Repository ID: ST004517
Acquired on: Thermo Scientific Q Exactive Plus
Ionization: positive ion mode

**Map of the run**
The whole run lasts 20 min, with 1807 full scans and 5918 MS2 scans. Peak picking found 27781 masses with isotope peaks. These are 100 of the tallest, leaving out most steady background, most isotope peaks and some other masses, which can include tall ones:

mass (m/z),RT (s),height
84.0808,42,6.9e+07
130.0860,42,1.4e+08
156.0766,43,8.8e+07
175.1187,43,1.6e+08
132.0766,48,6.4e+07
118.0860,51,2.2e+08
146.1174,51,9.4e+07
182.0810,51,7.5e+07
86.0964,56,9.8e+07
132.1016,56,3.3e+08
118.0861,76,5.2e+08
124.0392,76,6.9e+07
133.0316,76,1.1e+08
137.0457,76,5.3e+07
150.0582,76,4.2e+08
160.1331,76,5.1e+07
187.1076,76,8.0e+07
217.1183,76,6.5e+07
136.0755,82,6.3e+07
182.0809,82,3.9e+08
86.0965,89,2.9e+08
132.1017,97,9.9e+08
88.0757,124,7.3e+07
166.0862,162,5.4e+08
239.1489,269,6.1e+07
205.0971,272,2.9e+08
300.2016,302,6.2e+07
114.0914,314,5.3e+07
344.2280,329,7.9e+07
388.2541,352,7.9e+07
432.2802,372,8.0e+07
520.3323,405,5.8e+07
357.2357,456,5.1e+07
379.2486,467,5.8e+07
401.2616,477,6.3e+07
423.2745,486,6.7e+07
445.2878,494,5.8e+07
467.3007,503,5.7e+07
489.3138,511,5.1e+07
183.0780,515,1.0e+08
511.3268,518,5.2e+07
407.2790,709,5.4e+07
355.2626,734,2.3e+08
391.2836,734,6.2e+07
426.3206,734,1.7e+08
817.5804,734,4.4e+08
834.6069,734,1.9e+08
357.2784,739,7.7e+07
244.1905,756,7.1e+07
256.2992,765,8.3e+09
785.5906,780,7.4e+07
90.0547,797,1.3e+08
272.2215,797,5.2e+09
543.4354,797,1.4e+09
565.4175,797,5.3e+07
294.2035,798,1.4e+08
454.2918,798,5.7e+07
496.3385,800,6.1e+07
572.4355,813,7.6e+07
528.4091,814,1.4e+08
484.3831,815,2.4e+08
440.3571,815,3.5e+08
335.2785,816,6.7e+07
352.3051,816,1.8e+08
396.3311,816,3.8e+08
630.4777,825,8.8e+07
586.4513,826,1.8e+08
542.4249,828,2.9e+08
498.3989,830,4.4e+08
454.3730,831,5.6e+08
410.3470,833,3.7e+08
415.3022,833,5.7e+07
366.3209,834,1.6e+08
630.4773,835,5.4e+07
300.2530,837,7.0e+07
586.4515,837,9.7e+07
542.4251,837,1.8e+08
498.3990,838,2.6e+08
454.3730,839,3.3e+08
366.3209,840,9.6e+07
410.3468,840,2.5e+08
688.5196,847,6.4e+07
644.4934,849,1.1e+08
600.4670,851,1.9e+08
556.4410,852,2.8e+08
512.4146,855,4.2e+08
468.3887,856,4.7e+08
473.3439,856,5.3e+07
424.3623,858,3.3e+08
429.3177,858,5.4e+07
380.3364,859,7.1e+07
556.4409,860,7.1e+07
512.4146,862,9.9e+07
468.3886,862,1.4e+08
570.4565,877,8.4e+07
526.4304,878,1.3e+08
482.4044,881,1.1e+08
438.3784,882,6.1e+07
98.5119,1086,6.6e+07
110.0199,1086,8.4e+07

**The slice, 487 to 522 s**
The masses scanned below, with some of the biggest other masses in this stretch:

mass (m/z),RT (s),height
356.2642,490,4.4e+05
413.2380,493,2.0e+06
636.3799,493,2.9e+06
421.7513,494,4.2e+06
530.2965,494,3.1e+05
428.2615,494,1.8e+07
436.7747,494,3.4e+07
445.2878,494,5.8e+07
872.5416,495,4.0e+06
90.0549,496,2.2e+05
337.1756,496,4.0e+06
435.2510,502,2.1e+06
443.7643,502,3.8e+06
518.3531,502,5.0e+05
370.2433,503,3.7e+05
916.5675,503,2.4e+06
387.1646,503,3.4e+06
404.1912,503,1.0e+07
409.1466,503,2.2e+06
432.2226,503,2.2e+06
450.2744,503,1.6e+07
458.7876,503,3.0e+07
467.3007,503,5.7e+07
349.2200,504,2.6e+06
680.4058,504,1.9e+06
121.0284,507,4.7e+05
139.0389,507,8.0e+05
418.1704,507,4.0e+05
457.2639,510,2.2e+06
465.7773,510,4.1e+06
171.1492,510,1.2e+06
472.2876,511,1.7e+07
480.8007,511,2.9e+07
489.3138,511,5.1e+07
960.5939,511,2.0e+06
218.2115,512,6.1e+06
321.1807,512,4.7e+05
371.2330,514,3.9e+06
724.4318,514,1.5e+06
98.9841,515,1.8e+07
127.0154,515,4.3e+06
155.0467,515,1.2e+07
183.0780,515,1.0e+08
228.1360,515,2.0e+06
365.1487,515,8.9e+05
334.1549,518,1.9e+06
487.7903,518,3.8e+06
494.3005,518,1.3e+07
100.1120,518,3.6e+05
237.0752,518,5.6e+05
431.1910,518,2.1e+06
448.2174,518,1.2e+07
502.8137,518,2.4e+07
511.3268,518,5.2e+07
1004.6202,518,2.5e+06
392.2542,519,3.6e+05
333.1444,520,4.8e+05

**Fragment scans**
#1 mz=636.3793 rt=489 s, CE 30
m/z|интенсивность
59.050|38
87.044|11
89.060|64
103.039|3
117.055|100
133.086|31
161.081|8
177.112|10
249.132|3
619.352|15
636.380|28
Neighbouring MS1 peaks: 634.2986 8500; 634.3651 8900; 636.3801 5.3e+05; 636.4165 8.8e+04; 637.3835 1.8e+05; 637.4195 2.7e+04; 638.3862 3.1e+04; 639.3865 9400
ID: [M+NH4]+ of C27H54O15, probably COC(=O)COCCOCCOCCOCCOCCOCCOCCOCCOCCOCCOCCOCCO.
Candidates for C27H54O15 [M+NH4]+, with the chance of each: COC(=O)COCCOCCOCCOCCOCCOCCOCCOCCOCCOCCOCCOCCO, p=73%; O=C(O)CCOCCOCCOCCOCCOCCOCCOCCOCCOCCOCCOCCOCCO, p=6%; not listed, p=21%
Annotated peaks: 636.380 C27H58NO15+ precursor; 619.352 C27H55O15+ (NH3 lost); 177.112 C8H17O4+ from *CCOCCOCCOCCO; 161.081 C7H13O4+; 133.086 C6H13O3+ from *CCOCCOCCO; 117.055 C5H9O3+; 89.060 C4H9O2+ from *CCOCCO; 87.044 C4H7O2+; 59.050 C3H7O+

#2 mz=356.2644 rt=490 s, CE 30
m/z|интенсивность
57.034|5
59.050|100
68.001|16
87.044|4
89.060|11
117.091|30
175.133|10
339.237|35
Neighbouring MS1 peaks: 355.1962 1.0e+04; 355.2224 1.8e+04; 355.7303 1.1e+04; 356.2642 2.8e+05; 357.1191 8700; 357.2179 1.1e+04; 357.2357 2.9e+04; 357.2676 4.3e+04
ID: Likely formula C16H34O7 ([M+NH4]+, ion C16H38NO7+). Likely class: Organooxygen compounds.
Candidates for C16H34O7 [M+NH4]+, with the chance of each: CC(CO)OCC(C)OCC(C)OCC(C)OCCOCCO (in silico), p=12%; COCC(O)COC(C)COC(C)COC(C)COC(C)CO, p=5%; OCCCOCCCOCCCOCCCOCCOCCO (in silico), p=4%; CC(O)COC(C)COC(C)COC(C)COCCOCCO, p=3%; not listed, p=76%
Annotated peaks: 339.237 C16H35O7+ (NH3 lost); 175.133 C9H19O3+; 117.091 C6H13O2+; 89.060 C4H9O2+; 59.050 C3H7O+; 57.034 C3H5O+

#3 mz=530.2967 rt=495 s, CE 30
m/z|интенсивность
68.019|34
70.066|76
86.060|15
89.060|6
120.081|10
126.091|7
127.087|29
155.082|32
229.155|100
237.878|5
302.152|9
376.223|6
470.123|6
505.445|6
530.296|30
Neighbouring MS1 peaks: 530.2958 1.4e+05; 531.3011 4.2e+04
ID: Likely formula C27H39N5O6 ([M+H]+, ion C27H40N5O6+).
Candidates for C27H39N5O6 [M+H]+, with the chance of each: CCC(C)C(NC(=O)C1CCCN1C(=O)C(Cc1ccccc1)NC(=O)C1CCCN1C(=O)CN)C(=O)O, p=49%; CC(C)CC(NC(=O)C1CCCN1C(=O)C(Cc1ccccc1)NC(=O)C1CCCN1C(=O)CN)C(=O)O, p=21%; not listed, p=30%
Annotated peaks: 530.296 C27H40N5O6+ precursor; 376.223 C20H30N3O4+ (C7H10N2O2 lost); 229.155 C11H21N2O3+; 155.082 C7H11N2O2+; 127.087 C6H11N2O+; 126.091 C7H12NO+; 120.081 C8H10N+; 86.060 C4H8NO+; 70.066 C4H8N+

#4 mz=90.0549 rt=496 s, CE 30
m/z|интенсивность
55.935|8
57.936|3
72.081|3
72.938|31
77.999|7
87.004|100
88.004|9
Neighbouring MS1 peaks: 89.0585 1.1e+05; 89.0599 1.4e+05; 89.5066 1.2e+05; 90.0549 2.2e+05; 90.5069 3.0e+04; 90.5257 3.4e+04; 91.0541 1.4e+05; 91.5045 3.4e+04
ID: Ion formula C3H8NO2+; adduct and structure open. Much of the strong signal is not assigned to this ion.

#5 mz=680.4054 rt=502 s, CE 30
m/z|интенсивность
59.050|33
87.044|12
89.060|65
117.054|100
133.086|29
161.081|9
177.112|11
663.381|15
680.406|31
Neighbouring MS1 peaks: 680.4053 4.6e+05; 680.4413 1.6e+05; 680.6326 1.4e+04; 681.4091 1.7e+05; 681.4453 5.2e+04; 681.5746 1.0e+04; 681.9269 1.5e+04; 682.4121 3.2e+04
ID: [M+NH4]+ of C29H58O16; best candidate, uncertain: COC(=O)COCCOCCOCCOCCOCCOCCOCCOCCOCCOCCOCCOCCOCCO. Likely class: Carboxylic acids and derivatives.
Candidates for C29H58O16 [M+NH4]+, with the chance of each: COC(=O)COCCOCCOCCOCCOCCOCCOCCOCCOCCOCCOCCOCCOCCO, p=66%; O=C(O)CCOCCOCCOCCOCCOCCOCCOCCOCCOCCOCCOCCOCCOCCO, p=3%; not listed, p=31%
Annotated peaks: 680.406 C29H62NO16+ precursor; 663.381 C29H59O16+ (NH3 lost); 177.112 C8H17O4+; 161.081 C7H13O4+; 133.086 C6H13O3+; 117.054 C5H9O3+; 89.060 C4H9O2+; 87.044 C4H7O2+; 59.050 C3H7O+

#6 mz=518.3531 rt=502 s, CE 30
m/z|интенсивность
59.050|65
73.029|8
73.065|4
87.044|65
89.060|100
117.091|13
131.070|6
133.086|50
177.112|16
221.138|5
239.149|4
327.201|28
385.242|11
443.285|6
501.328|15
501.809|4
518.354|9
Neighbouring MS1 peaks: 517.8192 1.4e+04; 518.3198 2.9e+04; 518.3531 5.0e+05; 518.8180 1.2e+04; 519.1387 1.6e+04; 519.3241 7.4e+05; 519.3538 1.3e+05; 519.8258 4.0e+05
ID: Likely formula C23H48O11 ([M+NH4]+, ion C23H52NO11+). Likely class: Organooxygen compounds.
Candidates for C23H48O11 [M+NH4]+, with the chance of each: CC(CO)OCC(C)OCC(C)OCCOCCOCCOCCOCCOCCOCCO (in silico), p=16%; not listed, p=84%
Annotated peaks: 518.354 C23H52NO11+ precursor; 501.328 C23H49O11+ (NH3 lost); 443.285 C20H43O10+ (C3H9NO lost); 385.242 C17H37O9+ (C6H15NO2 lost); 327.201 C14H31O8+ (C9H21NO3 lost); 221.138 C10H21O5+; 177.112 C8H17O4+; 133.086 C6H13O3+; 131.070 C6H11O3+; 117.091 C6H13O2+; 89.060 C4H9O2+; 87.044 C4H7O2+; 73.065 C4H9O+; 73.029 C3H5O2+; 59.050 C3H7O+

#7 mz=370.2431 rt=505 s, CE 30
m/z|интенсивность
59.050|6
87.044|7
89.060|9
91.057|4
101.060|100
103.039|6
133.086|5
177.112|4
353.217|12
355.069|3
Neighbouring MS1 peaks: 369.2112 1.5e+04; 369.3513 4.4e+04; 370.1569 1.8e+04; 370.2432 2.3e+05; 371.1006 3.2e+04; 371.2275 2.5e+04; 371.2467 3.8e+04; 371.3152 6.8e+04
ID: Likely formula C16H32O8 ([M+NH4]+, ion C16H36NO8+).
Annotated peaks: 353.217 C16H33O8+ (NH3 lost); 177.112 C8H17O4+ (C8H19NO4 lost); 133.086 C6H13O3+; 103.039 C4H7O3+; 101.060 C5H9O2+; 89.060 C4H9O2+; 87.044 C4H7O2+; 59.050 C3H7O+

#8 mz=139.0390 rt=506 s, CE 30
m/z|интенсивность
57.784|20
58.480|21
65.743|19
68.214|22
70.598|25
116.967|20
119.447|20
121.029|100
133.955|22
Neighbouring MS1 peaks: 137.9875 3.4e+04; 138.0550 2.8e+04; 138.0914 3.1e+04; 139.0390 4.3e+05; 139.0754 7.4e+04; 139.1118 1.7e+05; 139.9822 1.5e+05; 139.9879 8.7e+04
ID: Likely formula C7H6O3 ([M+H]+, ion C7H7O3+). Much of the strong signal is not assigned to this ion.

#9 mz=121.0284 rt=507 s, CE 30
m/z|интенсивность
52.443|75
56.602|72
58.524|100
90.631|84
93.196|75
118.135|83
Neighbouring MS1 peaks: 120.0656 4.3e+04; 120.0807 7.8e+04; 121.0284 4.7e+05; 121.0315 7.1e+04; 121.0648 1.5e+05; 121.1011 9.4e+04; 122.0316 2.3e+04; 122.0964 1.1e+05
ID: Best ion formula, uncertain: C7H5O2+. This ion alone may not settle the call. Much of the strong signal is not assigned to this ion.

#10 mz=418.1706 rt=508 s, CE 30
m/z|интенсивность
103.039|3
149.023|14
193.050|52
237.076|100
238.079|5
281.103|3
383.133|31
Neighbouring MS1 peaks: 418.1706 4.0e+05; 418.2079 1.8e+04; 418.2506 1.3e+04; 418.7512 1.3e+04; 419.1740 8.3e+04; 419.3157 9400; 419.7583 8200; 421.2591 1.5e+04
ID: Likely formula C18H24O10 ([M+NH4]+, ion C18H28NO10+). Likely class: Benzene and substituted derivatives.
Annotated peaks: 383.133 C18H23O9+ (H2O + NH3 lost); 237.076 C12H13O5+ (C6H15NO5 lost); 193.050 C10H9O4+; 149.023 C8H5O3+

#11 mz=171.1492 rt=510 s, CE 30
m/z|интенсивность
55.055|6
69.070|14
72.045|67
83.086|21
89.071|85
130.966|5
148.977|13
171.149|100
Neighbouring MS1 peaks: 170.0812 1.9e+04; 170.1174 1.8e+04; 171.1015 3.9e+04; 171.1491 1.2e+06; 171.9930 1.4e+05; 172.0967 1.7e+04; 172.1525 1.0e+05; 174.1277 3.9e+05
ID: Likely formula C9H18N2O ([M+H]+, ion C9H19N2O+).
Candidates for C9H18N2O [M+H]+, with the chance of each: 3-Cyclohexyl-1,1-dimethylurea, CN(C)C(=O)NC1CCCCC1, p=28%; not listed, p=72%
Annotated peaks: 171.149 C9H19N2O+ precursor; 89.071 C3H9N2O+ (C6H10 lost); 83.086 C6H11+ (C3H8N2O lost); 72.045 C3H6NO+ (C6H13N lost); 69.070 C5H9+ (C4H10N2O lost); 55.055 C4H7+ (C5H12N2O lost)

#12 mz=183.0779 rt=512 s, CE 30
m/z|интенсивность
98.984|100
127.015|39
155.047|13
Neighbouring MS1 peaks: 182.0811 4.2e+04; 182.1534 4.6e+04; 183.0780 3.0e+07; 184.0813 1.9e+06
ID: [M+H]+ of C6H15O4P; probably Triethyl phosphate, CCOP(=O)(OCC)OCC or a near isomer. Likely class: Organic phosphoric acids and derivatives.
Candidates for C6H15O4P [M+H]+, with the chance of each: Triethyl phosphate, CCOP(=O)(OCC)OCC, p=49%; not listed, p=51%
Annotated peaks: 155.047 C4H12O4P+ (C2H4 lost); 127.015 C2H8O4P+ (C4H8 lost); 98.984 H4O4P+ (C6H12 lost)

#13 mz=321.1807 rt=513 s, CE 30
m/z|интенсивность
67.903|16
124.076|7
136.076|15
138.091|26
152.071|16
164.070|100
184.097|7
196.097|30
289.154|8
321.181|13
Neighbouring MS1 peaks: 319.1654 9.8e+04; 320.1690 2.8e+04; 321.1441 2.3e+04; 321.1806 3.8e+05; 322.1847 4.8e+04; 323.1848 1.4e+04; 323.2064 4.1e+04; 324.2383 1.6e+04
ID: Best formula C17H24N2O4 as [M+H]+; not identified further.
Annotated peaks: 321.181 C17H25N2O4+ precursor; 289.154 C16H21N2O3+ (CH4O lost); 196.097 C10H14NO3+ (C7H11NO lost); 184.097 C9H14NO3+ (C8H11NO lost); 164.070 C9H10NO2+ (C8H15NO2 lost); 152.071 C8H10NO2+ (C9H15NO2 lost); 138.091 C8H12NO+ (C9H13NO3 lost); 136.076 C8H10NO+ (C9H15NO3 lost); 124.076 C7H10NO+ (C10H15NO3 lost)

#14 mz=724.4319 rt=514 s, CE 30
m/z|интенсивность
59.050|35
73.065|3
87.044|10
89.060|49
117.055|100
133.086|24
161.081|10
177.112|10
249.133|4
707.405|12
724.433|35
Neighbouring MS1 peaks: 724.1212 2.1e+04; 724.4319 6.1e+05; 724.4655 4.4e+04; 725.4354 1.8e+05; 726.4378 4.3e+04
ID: Likely formula C31H62O17 ([M+NH4]+, ion C31H66NO17+).
Candidates for C31H62O17 [M+NH4]+, with the chance of each: COC(=O)COCCOCCOCCOCCOCCOCCOCCOCCOCCOCCOCCOCCOCCOCCO, p=44%; O=C(O)CCOCCOCCOCCOCCOCCOCCOCCOCCOCCOCCOCCOCCOCCOCCO, p=9%; not listed, p=47%
Annotated peaks: 724.433 C31H66NO17+ precursor; 707.405 C31H63O17+ (NH3 lost); 177.112 C8H17O4+; 161.081 C7H13O4+; 133.086 C6H13O3+; 117.055 C5H9O3+; 89.060 C4H9O2+; 87.044 C4H7O2+; 59.050 C3H7O+

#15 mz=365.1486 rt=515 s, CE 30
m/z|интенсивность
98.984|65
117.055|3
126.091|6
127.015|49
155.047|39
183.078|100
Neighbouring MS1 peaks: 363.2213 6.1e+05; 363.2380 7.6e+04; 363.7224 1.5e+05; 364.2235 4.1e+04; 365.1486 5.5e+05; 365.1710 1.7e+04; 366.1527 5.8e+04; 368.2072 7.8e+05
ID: Comes out with scan 12, and together they fit one molecule, C6H15O4P, as [M+H]+ there and [2M+H]+ here. The ion is then C12H31O8P2+.
Annotated peaks: 183.078 C6H16O4P+ (C6H15O4P lost); 155.047 C4H12O4P+; 127.015 C2H8O4P+; 98.984 H4O4P+

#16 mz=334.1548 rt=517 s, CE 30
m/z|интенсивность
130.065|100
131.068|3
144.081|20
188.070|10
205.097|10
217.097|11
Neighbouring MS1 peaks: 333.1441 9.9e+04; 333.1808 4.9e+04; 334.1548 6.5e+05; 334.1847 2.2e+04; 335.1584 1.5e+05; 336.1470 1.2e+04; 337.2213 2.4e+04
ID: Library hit: O=C(O)C(Cc1c[nH]c2ccccc12)NCc1c[nH]c2ccccc12; C20H19N3O2; [M+H]+.
Annotated peaks: 217.097 C12H13N2O2+ (C8H7N lost); 205.097 C11H13N2O2+ (C9H7N lost); 188.070 C11H10NO2+ from *C(Cc1c[nH]c2ccccc12)C(=O)O; 144.081 C10H10N+ (C10H10N2O2 lost); 130.065 C9H8N+ indolylmethyl (quinolinium)

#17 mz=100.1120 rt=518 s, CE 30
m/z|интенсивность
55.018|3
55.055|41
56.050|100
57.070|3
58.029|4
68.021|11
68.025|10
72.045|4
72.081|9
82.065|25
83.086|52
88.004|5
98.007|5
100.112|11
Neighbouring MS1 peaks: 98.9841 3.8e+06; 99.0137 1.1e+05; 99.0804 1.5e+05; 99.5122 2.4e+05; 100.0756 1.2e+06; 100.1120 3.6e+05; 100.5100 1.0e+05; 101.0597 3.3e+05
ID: Likely formula C6H13N ([M+H]+, ion C6H14N+).
Candidates for C6H13N [M+H]+, with the chance of each: Cyclohexylamine, NC1CCCCC1, p=44%; not listed, p=56%
Annotated peaks: 100.112 C6H14N+ precursor; 83.086 C6H11+ (NH3 lost); 72.081 C4H10N+ (C2H4 lost); 56.050 C3H6N+ (C3H8 lost); 55.055 C4H7+ (C2H7N lost)

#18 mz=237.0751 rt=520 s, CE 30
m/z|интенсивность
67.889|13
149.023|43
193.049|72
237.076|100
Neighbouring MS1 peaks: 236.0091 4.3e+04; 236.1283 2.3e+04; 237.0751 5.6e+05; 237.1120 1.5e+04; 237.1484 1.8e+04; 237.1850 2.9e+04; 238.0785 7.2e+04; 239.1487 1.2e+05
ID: Ion formula C12H13O5+; adduct and structure open. Possibly formed in the source.
Annotated peaks: 237.076 C12H13O5+ precursor; 193.049 C10H9O4+ (C2H4O lost); 149.023 C8H5O3+ (C4H8O2 lost)

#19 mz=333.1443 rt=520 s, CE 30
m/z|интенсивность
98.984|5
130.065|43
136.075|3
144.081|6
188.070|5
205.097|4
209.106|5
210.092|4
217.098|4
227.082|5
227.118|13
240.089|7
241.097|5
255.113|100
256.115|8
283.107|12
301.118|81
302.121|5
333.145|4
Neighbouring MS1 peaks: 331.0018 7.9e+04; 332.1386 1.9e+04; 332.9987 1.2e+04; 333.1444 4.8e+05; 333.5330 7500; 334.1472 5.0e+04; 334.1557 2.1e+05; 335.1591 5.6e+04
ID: Likely formula C17H20N2O5 ([M+H]+, ion C17H21N2O5+).
Annotated peaks: 333.145 C17H21N2O5+ precursor; 301.118 C16H17N2O4+ (CH4O lost); 283.107 C16H15N2O3+; 255.113 C15H15N2O2+ (C2H6O3 lost); 241.097 C14H13N2O2+ (C3H8O3 lost); 227.118 C14H15N2O+ (C3H6O4 lost); 227.082 C13H11N2O2+ (C4H10O3 lost); 217.098 C12H13N2O2+ (C5H8O3 lost); 205.097 C11H13N2O2+ (C6H8O3 lost); 188.070 C11H10NO2+ (C6H11NO3 lost); 144.081 C10H10N+ (C7H11NO5 lost); 130.065 C9H8N+

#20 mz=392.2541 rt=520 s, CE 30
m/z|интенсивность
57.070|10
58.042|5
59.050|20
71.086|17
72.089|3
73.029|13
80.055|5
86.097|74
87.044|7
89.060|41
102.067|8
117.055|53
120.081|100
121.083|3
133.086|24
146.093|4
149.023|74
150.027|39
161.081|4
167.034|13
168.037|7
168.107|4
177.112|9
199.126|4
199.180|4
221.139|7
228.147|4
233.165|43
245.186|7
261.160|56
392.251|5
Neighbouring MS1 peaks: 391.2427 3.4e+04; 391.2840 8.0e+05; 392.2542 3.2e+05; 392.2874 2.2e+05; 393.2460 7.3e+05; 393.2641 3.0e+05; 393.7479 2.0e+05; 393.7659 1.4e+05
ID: Likely formula C21H33N3O4 ([M+H]+, ion C21H34N3O4+).
Candidates for C21H33N3O4 [M+H]+, with the chance of each: Phe-Leu-Ile, CCC(C)C(NC(=O)C(CC(C)C)NC(=O)C(N)Cc1ccccc1)C(=O)O, p=4%; Phe-Ile-Leu, CCC(C)C(NC(=O)C(N)Cc1ccccc1)C(=O)NC(CC(C)C)C(=O)O, p=4%; Ile-Phe-Ile, CCC(C)C(N)C(=O)NC(Cc1ccccc1)C(=O)NC(C(=O)O)C(C)CC, p=4%; Leu-Phe-Leu, CC(C)CC(N)C(=O)NC(Cc1ccccc1)C(=O)NC(CC(C)C)C(=O)O, p=4%; not listed, p=84%
Annotated peaks: 392.251 C21H34N3O4+ precursor; 261.160 C15H21N2O2+ (C6H13NO2 lost); 245.186 C12H25N2O3+ (C9H9NO lost); 233.165 C14H21N2O+ (C7H13NO3 lost); 199.180 C11H23N2O+ (C10H11NO3 lost); 167.034 C8H7O4+; 149.023 C8H5O3+; 120.081 C8H10N+; 117.055 C5H9O3+; 87.044 C4H7O2+; 86.097 C5H12N+; 73.029 C3H5O2+; 71.086 C5H11+; 59.050 C3H7O+; 57.070 C4H9+

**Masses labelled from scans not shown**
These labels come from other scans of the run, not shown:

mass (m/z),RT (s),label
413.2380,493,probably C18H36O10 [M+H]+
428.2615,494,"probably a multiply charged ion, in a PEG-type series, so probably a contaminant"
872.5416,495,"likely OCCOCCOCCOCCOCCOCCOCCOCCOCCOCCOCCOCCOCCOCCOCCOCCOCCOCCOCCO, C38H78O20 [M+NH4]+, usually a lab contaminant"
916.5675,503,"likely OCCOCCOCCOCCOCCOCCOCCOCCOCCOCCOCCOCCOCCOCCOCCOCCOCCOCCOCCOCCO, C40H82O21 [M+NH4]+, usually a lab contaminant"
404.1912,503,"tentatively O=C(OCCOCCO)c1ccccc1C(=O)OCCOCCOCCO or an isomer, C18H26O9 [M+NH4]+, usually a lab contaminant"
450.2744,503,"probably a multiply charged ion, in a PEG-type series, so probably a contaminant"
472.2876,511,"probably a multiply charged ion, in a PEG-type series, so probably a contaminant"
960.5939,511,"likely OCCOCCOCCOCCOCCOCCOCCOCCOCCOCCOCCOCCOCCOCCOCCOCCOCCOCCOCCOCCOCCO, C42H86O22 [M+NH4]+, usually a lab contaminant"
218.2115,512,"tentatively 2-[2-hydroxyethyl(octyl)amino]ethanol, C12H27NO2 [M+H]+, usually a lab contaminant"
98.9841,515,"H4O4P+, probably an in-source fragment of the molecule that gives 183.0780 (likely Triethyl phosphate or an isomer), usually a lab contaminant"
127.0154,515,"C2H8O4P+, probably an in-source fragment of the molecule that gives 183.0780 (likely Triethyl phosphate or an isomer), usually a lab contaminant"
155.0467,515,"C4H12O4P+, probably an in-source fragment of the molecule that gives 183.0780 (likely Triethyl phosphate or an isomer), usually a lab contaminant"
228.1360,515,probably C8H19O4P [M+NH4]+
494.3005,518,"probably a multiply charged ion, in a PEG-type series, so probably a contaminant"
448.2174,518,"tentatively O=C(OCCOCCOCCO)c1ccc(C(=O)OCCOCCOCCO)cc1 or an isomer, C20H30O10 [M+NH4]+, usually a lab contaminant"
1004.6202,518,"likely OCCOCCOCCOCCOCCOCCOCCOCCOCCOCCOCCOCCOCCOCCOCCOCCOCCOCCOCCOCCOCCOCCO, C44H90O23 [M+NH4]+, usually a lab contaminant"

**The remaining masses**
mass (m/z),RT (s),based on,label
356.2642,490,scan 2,probably C16H34O7 [M+NH4]+
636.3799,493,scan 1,"likely COC(=O)COCCOCCOCCOCCOCCOCCOCCOCCOCCOCCOCCOCCO, C27H54O15 [M+NH4]+, usually a lab contaminant"
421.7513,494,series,"probably an ethoxylated polymer, in a series 44.026 Da apart in neutral mass"
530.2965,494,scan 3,probably C27H39N5O6 [M+H]+
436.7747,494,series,"probably an ethoxylated polymer, in a series 44.026 Da apart in neutral mass"
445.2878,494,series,"probably an ethoxylated polymer, in a series 44.026 Da apart in neutral mass"
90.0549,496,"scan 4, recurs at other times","probably C3H8NO2+ (the spectrum may be mixed) (perhaps background, or a peak's tail)"
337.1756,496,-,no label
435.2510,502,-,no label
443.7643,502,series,"probably an ethoxylated polymer, in a series 44.026 Da apart in neutral mass"
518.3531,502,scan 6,probably C23H48O11 [M+NH4]+
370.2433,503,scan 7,probably C16H32O8 [M+NH4]+
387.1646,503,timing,"probably [M+H]+ of the molecule that gives 404.1912 (tentatively O=C(OCCOCCO)c1ccccc1C(=O)OCCOCCOCCO or an isomer), usually a lab contaminant"
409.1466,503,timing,"probably [M+Na]+ of the molecule that gives 404.1912 (tentatively O=C(OCCOCCO)c1ccccc1C(=O)OCCOCCOCCO or an isomer), usually a lab contaminant"
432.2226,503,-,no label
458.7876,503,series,"probably an ethoxylated polymer, in a series 44.026 Da apart in neutral mass"
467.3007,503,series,"probably an ethoxylated polymer, in a series 44.026 Da apart in neutral mass"
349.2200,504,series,"probably an ethoxylated polymer, in a series 44.026 Da apart in neutral mass"
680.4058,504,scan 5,"tentatively COC(=O)COCCOCCOCCOCCOCCOCCOCCOCCOCCOCCOCCOCCOCCO, C29H58O16 [M+NH4]+, usually a lab contaminant"
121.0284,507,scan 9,tentatively C7H5O2+ (the spectrum may be mixed)
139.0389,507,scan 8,probably C7H6O3 [M+H]+ (the spectrum may be mixed)
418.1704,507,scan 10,probably C18H24O10 [M+NH4]+
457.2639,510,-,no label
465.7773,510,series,"probably an ethoxylated polymer, in a series 44.026 Da apart in neutral mass"
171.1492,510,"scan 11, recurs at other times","probably C9H18N2O [M+H]+ (perhaps background, or a peak's tail)"
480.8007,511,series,"probably an ethoxylated polymer, in a series 44.026 Da apart in neutral mass"
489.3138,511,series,"probably an ethoxylated polymer, in a series 44.026 Da apart in neutral mass"
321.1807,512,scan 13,probably C17H24N2O4 [M+H]+
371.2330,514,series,"probably an ethoxylated polymer, in a series 44.026 Da apart in neutral mass"
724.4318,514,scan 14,probably C31H62O17 [M+NH4]+
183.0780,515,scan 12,"likely Triethyl phosphate or an isomer, C6H15O4P [M+H]+, usually a lab contaminant"
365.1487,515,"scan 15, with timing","probably [2M+H]+ of the molecule that gives 183.0780 (likely Triethyl phosphate or an isomer), usually a lab contaminant"
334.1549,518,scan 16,"putatively O=C(O)C(Cc1c[nH]c2ccccc12)NCc1c[nH]c2ccccc12, C20H19N3O2 [M+H]+"
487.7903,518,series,"probably an ethoxylated polymer, in a series 44.026 Da apart in neutral mass"
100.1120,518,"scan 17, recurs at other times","probably C6H13N [M+H]+ (perhaps background, or a peak's tail)"
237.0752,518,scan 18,C12H13O5+
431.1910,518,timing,"probably [M+H]+ of the molecule that gives 448.2174 (tentatively O=C(OCCOCCOCCO)c1ccc(C(=O)OCCOCCOCCO)cc1 or an isomer), usually a lab contaminant"
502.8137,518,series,"probably an ethoxylated polymer, in a series 44.026 Da apart in neutral mass"
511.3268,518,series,"probably an ethoxylated polymer, in a series 44.026 Da apart in neutral mass"
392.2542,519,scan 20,probably C21H33N3O4 [M+H]+
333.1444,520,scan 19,probably C17H20N2O5 [M+H]+

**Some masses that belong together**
- At 503 s, 3 masses probably come from one molecule, tentatively O=C(OCCOCCO)c1ccccc1C(=O)OCCOCCOCCO or an isomer (C18H26O9), usually a lab contaminant: 404.1912 [M+NH4]+, 387.1646 [M+H]+ and 409.1466 [M+Na]+.
- At 515 s, 5 masses probably come from one molecule, likely Triethyl phosphate or an isomer (C6H15O4P), usually a lab contaminant: 183.0780 [M+H]+, 365.1487 [2M+H]+, 98.9841 fragment, 127.0154 fragment and 155.0467 fragment.
- At 518 s, 2 masses probably come from one molecule, tentatively O=C(OCCOCCOCCO)c1ccc(C(=O)OCCOCCOCCO)cc1 or an isomer (C20H30O10), usually a lab contaminant: 448.2174 [M+NH4]+ and 431.1910 [M+H]+.